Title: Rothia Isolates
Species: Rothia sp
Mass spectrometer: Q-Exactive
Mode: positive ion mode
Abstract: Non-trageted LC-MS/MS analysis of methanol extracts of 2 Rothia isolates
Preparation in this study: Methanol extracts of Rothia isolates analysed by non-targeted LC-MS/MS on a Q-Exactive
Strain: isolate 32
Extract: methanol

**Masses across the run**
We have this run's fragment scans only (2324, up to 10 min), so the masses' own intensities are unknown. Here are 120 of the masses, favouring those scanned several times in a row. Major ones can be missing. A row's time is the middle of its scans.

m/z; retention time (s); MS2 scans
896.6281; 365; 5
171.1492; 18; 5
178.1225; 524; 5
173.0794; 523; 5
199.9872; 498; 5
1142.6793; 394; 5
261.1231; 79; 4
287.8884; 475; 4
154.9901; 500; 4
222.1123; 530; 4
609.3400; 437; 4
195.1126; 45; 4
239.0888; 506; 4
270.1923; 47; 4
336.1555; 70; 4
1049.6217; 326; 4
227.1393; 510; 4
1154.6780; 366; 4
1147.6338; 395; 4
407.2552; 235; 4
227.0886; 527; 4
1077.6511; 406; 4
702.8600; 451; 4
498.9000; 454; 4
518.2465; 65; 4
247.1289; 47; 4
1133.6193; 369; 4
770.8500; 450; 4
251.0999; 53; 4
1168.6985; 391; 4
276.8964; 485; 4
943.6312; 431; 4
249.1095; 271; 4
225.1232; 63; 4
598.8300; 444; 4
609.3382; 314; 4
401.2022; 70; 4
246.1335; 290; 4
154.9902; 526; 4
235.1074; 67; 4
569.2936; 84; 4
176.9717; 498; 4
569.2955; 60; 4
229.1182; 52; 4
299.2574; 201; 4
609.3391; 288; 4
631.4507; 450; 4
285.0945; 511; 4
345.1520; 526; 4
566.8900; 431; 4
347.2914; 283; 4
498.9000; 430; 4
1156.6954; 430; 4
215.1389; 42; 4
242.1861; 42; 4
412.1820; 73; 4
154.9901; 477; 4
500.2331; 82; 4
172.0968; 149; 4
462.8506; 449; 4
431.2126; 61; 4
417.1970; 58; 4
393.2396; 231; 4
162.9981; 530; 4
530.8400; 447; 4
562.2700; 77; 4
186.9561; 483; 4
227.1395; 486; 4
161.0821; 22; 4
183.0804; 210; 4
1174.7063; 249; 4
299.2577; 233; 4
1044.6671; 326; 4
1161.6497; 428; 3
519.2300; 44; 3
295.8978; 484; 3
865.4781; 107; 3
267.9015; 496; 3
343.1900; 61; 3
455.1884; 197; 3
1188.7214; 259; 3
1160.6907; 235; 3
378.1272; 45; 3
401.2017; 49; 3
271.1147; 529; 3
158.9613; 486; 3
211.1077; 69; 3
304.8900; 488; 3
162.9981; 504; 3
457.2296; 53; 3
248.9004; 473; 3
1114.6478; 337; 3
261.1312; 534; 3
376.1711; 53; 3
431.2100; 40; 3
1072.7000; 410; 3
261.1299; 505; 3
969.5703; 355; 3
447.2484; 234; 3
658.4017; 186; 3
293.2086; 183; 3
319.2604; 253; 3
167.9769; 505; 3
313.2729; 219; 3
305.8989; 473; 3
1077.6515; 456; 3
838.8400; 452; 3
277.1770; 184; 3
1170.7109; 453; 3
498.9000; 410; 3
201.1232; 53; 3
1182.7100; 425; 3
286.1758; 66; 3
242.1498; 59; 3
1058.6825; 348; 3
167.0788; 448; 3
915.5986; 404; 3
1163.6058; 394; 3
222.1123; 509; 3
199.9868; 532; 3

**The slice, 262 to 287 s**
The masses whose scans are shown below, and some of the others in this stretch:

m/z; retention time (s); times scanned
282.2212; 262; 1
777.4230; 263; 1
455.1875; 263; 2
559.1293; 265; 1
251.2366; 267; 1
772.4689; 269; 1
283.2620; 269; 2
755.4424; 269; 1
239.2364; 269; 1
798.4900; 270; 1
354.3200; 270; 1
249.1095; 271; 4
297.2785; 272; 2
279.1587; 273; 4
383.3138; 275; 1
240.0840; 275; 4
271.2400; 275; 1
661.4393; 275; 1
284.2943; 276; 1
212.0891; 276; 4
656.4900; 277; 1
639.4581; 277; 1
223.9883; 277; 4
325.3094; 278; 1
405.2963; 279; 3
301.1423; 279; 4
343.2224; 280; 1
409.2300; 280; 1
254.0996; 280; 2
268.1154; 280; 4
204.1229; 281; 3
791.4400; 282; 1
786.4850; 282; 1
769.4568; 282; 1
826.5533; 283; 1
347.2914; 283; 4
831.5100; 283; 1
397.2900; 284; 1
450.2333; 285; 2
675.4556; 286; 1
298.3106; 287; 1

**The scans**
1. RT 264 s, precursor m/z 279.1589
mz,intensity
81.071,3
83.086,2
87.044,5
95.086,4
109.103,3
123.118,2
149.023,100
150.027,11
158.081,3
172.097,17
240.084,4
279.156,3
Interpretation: Ion C16H23O4+, likely [M+H]+ of C16H22O4; structure open. Likely class: Benzene and substituted derivatives.
Chance of each structure for C16H22O4 [M+H]+: 0.26 Dibutyl phthalate, CCCCOC(=O)c1ccccc1C(=O)OCCCC | 0.03 Diisobutyl phthalate, CC(C)COC(=O)c1ccccc1C(=O)OCC(C)C | 0.71 not listed
Fragment ions: m/z 279.156 precursor | m/z 149.023 C8H5O3+ loss of C8H18O | m/z 95.086 C7H11+ loss of C9H12O4 | m/z 87.044 C4H7O2+ loss of C12H16O2

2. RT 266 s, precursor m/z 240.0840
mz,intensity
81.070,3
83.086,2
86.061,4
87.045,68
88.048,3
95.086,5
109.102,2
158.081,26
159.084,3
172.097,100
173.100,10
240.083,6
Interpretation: Tentative formulas, best first: C9H15NNaO5+ 0.33. By mass alone: 172.097 C8H14NO3+, 158.081 C7H12NO3+, 87.045 C4H7O2+.

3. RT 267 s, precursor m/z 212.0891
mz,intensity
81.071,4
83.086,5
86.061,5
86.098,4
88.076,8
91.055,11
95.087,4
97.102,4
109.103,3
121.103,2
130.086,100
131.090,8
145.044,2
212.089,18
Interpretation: Ion C8H15NNaO4+, likely [M+Na]+ of C8H15NO4; structure open. Likely class: Carboxylic acids and derivatives.
Chance of each structure for C8H15NO4 [M+Na]+: 0.20 CC(=O)OCCN(CCO)C(C)=O (in silico) | 0.04 2-(2-acetyloxyethylamino)ethyl acetate, CC(=O)OCCNCCOC(C)=O | 0.76 not listed
Fragment ions: m/z 212.089 precursor | m/z 130.086 C6H12NO2+ loss of C2H3NaO2 | m/z 97.102 C7H13+ loss of CH2NNaO4 | m/z 91.055 C7H7+ | m/z 88.076 C4H10NO+ loss of C4H5NaO3 | m/z 83.086 C6H11+ loss of C2H4NNaO4

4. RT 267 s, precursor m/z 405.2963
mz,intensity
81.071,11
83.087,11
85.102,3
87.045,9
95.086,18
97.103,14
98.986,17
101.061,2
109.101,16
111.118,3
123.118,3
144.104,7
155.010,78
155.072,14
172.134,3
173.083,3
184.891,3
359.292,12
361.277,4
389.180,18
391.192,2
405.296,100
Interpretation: Neutral losses: CH2O2 to 359.292. By mass alone: 109.101 C8H13+, 95.086 C7H11+.

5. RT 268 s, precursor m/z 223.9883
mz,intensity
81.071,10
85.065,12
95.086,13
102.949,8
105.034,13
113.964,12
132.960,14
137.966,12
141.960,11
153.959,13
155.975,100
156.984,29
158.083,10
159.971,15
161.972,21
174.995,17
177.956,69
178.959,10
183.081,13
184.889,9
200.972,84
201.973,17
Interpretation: Reads as inorganic or metal-containing ion.

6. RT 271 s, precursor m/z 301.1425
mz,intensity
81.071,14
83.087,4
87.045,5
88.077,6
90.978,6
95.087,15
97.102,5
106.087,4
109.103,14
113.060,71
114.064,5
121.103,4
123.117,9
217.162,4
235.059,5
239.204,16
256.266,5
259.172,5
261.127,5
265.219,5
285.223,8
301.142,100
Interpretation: By mass alone: 123.117 C9H15+, 113.060 C6H9O2+.

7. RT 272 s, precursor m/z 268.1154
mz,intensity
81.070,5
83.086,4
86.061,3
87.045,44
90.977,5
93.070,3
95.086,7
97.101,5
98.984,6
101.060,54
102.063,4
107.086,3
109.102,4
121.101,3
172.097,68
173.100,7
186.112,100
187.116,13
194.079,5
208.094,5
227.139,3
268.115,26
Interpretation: Ion C11H19NNaO5+, likely [M+Na]+ of C11H19NO5; structure open. Likely class: Carboxylic acids and derivatives. This ion alone may not settle the call.
Fragment ions: m/z 268.115 precursor | m/z 208.094 C9H15NNaO3+ loss of C2H4O2 | m/z 194.079 C8H13NNaO3+ loss of C3H6O2 | m/z 186.112 C9H16NO3+ loss of C2H3NaO2 | m/z 172.097 C8H14NO3+ loss of C3H5NaO2 | m/z 109.102 C8H13+ loss of C3H6NNaO5 | m/z 101.060 C5H9O2+ loss of C6H10NNaO3 | m/z 97.101 C7H13+ loss of C4H6NNaO5 | m/z 95.086 C7H11+ loss of C4H8NNaO5 | m/z 87.045 C4H7O2+ loss of C7H12NNaO3 | m/z 83.086 C6H11+ loss of C5H8NNaO5 | m/z 81.070 C6H9+ loss of C5H10NNaO5

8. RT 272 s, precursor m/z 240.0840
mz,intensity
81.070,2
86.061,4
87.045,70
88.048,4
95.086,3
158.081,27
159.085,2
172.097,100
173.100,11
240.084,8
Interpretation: Tentative formulas, best first: C9H15NNaO5+ 0.25. By mass alone: 172.097 C8H14NO3+, 158.081 C7H12NO3+, 87.045 C4H7O2+.

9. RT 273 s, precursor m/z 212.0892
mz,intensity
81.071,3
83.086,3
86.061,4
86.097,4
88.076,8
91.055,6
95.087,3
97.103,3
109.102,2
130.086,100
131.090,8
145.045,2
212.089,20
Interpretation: Ion C8H15NNaO4+, likely [M+Na]+ of C8H15NO4; structure open. Likely class: Carboxylic acids and derivatives.
Chance of each structure for C8H15NO4 [M+Na]+: 0.15 CC(=O)OCCN(CCO)C(C)=O (in silico) | 0.85 not listed
Fragment ions: m/z 212.089 precursor | m/z 130.086 C6H12NO2+ loss of C2H3NaO2 | m/z 91.055 C7H7+ | m/z 88.076 C4H10NO+ loss of C4H5NaO3 | m/z 86.061 C4H8NO+ loss of C4H7NaO3

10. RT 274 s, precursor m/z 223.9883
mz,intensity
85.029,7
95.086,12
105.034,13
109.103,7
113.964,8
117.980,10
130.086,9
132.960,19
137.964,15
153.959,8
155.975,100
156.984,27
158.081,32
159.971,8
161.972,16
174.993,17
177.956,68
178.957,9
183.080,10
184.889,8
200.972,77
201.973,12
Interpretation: Reads as inorganic or metal-containing ion.

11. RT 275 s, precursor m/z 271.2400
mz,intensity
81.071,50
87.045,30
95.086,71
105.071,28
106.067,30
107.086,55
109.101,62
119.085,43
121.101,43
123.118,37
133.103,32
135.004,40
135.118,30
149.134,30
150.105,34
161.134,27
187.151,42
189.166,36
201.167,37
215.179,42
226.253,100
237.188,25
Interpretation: Neutral losses: C4H8 to 215.179. By mass alone: 121.101 C9H13+, 119.085 C9H11+, 109.101 C8H13+, 107.086 C8H11+, 95.086 C7H11+.

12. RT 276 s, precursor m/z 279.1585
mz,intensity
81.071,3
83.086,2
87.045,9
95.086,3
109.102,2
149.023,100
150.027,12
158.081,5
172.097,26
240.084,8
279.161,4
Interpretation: Ion C16H23O4+, likely [M+H]+ of C16H22O4; structure open. Likely class: Benzene and substituted derivatives.
Chance of each structure for C16H22O4 [M+H]+: 0.26 Dibutyl phthalate, CCCCOC(=O)c1ccccc1C(=O)OCCCC | 0.03 Diisobutyl phthalate, CC(C)COC(=O)c1ccccc1C(=O)OCC(C)C | 0.71 not listed
Fragment ions: m/z 279.161 precursor | m/z 149.023 C8H5O3+ loss of C8H18O | m/z 87.045 C4H7O2+ loss of C12H16O2

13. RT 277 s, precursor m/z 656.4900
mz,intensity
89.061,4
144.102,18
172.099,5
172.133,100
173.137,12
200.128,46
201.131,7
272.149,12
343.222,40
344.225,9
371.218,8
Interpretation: By mass alone: 172.133 C9H18NO2+, 144.102 C7H14NO2+.

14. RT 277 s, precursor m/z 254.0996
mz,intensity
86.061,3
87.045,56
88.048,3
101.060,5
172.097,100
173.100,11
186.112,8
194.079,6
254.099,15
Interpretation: Tentatively 2-[acetyl(2-acetyloxyethyl)amino]ethyl acetate, CC(=O)OCCN(CCOC(C)=O)C(C)=O (C10H17NO5, [M+Na]+). Likely class: Carboxylic acids and derivatives.
Chance of each structure for C10H17NO5 [M+Na]+: 0.65 2-[acetyl(2-acetyloxyethyl)amino]ethyl acetate, CC(=O)OCCN(CCOC(C)=O)C(C)=O | 0.35 not listed
Fragment ions: m/z 254.099 precursor | m/z 194.079 C8H13NNaO3+ loss of C2H4O2 | m/z 186.112 C9H16NO3+ loss of CHNaO2 | m/z 172.097 C8H14NO3+ loss of C2H3NaO2 | m/z 101.060 C5H9O2+ loss of C5H8NNaO3 | m/z 87.045 C4H7O2+ loss of C6H10NNaO3

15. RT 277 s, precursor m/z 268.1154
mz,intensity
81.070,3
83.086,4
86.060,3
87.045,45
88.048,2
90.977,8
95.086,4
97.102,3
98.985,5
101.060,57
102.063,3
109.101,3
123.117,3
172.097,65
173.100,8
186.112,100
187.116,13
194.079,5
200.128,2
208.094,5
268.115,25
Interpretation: Ion C11H19NNaO5+, likely [M+Na]+ of C11H19NO5; structure open. Likely class: Carboxylic acids and derivatives. This ion alone may not settle the call.
Fragment ions: m/z 268.115 precursor | m/z 208.094 C9H15NNaO3+ loss of C2H4O2 | m/z 194.079 C8H13NNaO3+ loss of C3H6O2 | m/z 186.112 C9H16NO3+ loss of C2H3NaO2 | m/z 172.097 C8H14NO3+ loss of C3H5NaO2 | m/z 101.060 C5H9O2+ loss of C6H10NNaO3 | m/z 87.045 C4H7O2+ loss of C7H12NNaO3

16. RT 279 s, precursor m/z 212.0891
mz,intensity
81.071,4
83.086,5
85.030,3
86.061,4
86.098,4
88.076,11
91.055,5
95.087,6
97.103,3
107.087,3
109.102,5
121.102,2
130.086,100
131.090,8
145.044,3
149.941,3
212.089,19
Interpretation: Ion C8H15NNaO4+, likely [M+Na]+ of C8H15NO4; structure open.
Chance of each structure for C8H15NO4 [M+Na]+: 0.15 CC(=O)OCCN(CCO)C(C)=O (in silico) | 0.85 not listed
Fragment ions: m/z 212.089 precursor | m/z 130.086 C6H12NO2+ loss of C2H3NaO2 | m/z 91.055 C7H7+ | m/z 88.076 C4H10NO+ loss of C4H5NaO3 | m/z 83.086 C6H11+ loss of C2H4NNaO4

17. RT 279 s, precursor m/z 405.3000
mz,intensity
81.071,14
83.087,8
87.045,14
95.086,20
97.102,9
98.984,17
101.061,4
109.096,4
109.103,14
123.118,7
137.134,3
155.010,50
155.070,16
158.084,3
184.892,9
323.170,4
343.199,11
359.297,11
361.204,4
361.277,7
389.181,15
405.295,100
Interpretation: By mass alone: 155.070 C8H11O3+, 95.086 C7H11+.

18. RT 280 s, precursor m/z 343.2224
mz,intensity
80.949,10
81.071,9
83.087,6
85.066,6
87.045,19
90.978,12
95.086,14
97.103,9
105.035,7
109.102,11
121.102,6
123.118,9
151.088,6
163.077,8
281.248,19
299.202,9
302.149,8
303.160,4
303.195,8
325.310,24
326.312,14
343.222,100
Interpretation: By mass alone: 109.102 C8H13+, 95.086 C7H11+, 87.045 C4H7O2+.

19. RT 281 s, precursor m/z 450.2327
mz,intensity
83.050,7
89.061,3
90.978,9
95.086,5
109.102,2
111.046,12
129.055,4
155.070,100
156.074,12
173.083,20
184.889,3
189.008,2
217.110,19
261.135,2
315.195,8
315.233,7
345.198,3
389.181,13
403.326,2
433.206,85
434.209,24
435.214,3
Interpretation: Ion C20H36NO10+, likely [M+NH4]+ of C20H32O10; structure open. Likely class: Carboxylic acids and derivatives.
Chance of each structure for C20H32O10 [M+NH4]+: 0.55 1,4,7,14,17,20-hexaoxacyclohexacosane-8,13,21,26-tetrone, O=C1CCCCC(=O)OCCOCCOC(=O)CCCCC(=O)OCCOCCO1 | 0.45 not listed
Fragment ions: m/z 433.206 C20H33O10+ loss of NH3 | m/z 389.181 C18H29O9+ loss of C2H7NO | m/z 217.110 C13H15NO2+• | m/z 173.083 C11H11NO+• | m/z 155.070 C8H11O3+ | m/z 95.086 C7H11+

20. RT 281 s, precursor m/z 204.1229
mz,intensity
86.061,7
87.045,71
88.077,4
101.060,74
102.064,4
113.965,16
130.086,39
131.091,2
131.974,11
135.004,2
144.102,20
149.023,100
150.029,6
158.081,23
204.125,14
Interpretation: Composition C9H18NO4+; not identified further. Likely class: Carboxylic acids and derivatives.
Fragment ions: m/z 204.125 precursor | m/z 158.081 C7H12NO3+ loss of C2H6O | m/z 144.102 C7H14NO2+ loss of C2H4O2 | m/z 130.086 C6H12NO2+ loss of C3H6O2 | m/z 101.060 C5H9O2+ loss of C4H9NO2 | m/z 87.045 C4H7O2+ loss of C5H11NO2 | m/z 86.061 C4H8NO+ loss of C5H10O3

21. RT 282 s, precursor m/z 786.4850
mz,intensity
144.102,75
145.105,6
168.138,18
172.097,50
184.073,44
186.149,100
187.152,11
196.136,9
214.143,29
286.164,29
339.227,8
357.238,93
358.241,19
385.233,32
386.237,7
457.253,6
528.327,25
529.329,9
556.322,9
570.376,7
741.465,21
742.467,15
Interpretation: Neutral losses: CH3NO to 741.465. By mass alone: 172.097 C8H14NO3+, 168.138 C10H18NO+, 144.102 C7H14NO2+.

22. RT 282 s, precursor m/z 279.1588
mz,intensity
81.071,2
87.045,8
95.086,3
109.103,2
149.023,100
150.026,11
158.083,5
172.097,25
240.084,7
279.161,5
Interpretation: Ion C16H23O4+, likely [M+H]+ of C16H22O4; structure open. Likely class: Benzene and substituted derivatives.
Chance of each structure for C16H22O4 [M+H]+: 0.26 Dibutyl phthalate, CCCCOC(=O)c1ccccc1C(=O)OCCCC | 0.03 Diisobutyl phthalate, CC(C)COC(=O)c1ccccc1C(=O)OCC(C)C | 0.71 not listed
Fragment ions: m/z 279.161 precursor | m/z 149.023 C8H5O3+ loss of C8H18O | m/z 87.045 C4H7O2+ loss of C12H16O2

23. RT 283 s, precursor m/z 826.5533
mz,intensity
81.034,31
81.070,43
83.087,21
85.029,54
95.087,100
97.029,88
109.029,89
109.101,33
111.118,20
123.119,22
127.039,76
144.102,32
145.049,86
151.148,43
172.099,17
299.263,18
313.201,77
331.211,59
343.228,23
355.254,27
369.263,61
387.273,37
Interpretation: By mass alone: 151.148 C11H19+, 145.049 C6H9O4+, 144.102 C7H14NO2+, 127.039 C6H7O3+, 109.101 C8H13+, 109.029 C6H5O2+, 97.029 C5H5O2+, 85.029 C4H5O2+, 81.070 C6H9+, 81.034 C5H5O+.

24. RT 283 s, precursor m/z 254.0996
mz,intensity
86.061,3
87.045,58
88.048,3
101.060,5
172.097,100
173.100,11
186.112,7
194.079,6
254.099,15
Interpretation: Tentatively 2-[acetyl(2-acetyloxyethyl)amino]ethyl acetate, CC(=O)OCCN(CCOC(C)=O)C(C)=O (C10H17NO5, [M+Na]+). Likely class: Carboxylic acids and derivatives.
Chance of each structure for C10H17NO5 [M+Na]+: 0.65 2-[acetyl(2-acetyloxyethyl)amino]ethyl acetate, CC(=O)OCCN(CCOC(C)=O)C(C)=O | 0.35 not listed
Fragment ions: m/z 254.099 precursor | m/z 194.079 C8H13NNaO3+ loss of C2H4O2 | m/z 186.112 C9H16NO3+ loss of CHNaO2 | m/z 172.097 C8H14NO3+ loss of C2H3NaO2 | m/z 101.060 C5H9O2+ loss of C5H8NNaO3 | m/z 87.045 C4H7O2+ loss of C6H10NNaO3

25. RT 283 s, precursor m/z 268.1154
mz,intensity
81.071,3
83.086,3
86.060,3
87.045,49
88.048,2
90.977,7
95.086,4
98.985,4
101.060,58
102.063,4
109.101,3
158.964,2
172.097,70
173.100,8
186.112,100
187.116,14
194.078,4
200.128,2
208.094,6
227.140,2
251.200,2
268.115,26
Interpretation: Tentative composition C11H19NNaO5+. This ion alone may not settle the call.
Fragment ions: m/z 268.115 precursor | m/z 208.094 C9H15NNaO3+ loss of C2H4O2 | m/z 186.112 C9H16NO3+ loss of C2H3NaO2 | m/z 172.097 C8H14NO3+ loss of C3H5NaO2 | m/z 101.060 C5H9O2+ loss of C6H10NNaO3 | m/z 87.045 C4H7O2+ loss of C7H12NNaO3

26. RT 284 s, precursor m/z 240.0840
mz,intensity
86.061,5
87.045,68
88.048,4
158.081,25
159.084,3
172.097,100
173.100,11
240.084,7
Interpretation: Tentative formulas, best first: C9H15NNaO5+ 0.32. By mass alone: 172.097 C8H14NO3+, 158.081 C7H12NO3+, 87.045 C4H7O2+.

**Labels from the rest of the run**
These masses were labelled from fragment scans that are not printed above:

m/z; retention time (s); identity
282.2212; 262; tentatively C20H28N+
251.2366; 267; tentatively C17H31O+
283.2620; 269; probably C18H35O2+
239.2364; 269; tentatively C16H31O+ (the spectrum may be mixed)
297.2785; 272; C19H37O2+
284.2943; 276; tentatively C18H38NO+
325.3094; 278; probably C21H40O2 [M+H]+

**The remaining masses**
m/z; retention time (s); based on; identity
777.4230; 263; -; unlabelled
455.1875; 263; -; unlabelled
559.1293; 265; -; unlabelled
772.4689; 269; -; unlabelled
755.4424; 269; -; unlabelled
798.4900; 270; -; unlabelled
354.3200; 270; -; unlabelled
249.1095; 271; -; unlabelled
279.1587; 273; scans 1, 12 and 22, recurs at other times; probably C16H22O4 [M+H]+ (perhaps background, or a peak's tail)
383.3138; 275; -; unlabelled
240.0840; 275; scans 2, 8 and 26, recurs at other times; unlabelled (perhaps background, or a peak's tail)
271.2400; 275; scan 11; unlabelled
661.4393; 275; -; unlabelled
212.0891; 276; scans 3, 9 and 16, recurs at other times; probably C8H15NO4 [M+Na]+ (perhaps background, or a peak's tail)
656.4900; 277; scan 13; unlabelled
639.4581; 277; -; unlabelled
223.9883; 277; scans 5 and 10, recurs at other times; probably an inorganic or metal-containing ion (perhaps background, or a peak's tail)
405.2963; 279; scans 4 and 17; unlabelled
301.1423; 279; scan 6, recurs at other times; unlabelled (perhaps background, or a peak's tail)
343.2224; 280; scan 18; unlabelled
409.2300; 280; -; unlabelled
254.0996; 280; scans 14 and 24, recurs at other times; tentatively 2-[acetyl(2-acetyloxyethyl)amino]ethyl acetate, C10H17NO5 [M+Na]+, usually a lab contaminant (perhaps background, or a peak's tail)
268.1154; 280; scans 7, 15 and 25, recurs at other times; probably C11H19NO5 [M+Na]+ (perhaps background, or a peak's tail)
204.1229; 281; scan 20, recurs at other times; C9H18NO4+ (perhaps background, or a peak's tail)
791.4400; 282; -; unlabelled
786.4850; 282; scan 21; unlabelled
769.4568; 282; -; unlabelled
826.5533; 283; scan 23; unlabelled
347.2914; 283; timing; probably [M+Na]+ of the molecule that gives 325.3094 (C21H40O2)
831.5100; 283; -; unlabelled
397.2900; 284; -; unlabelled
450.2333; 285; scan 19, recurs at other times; probably C20H32O10 [M+NH4]+ (perhaps background, or a peak's tail)
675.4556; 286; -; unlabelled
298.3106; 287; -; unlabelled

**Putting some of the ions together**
- At 278 s, 2 masses probably come from one molecule, C21H40O2: 325.3094 [M+H]+ and 347.2914 [M+Na]+.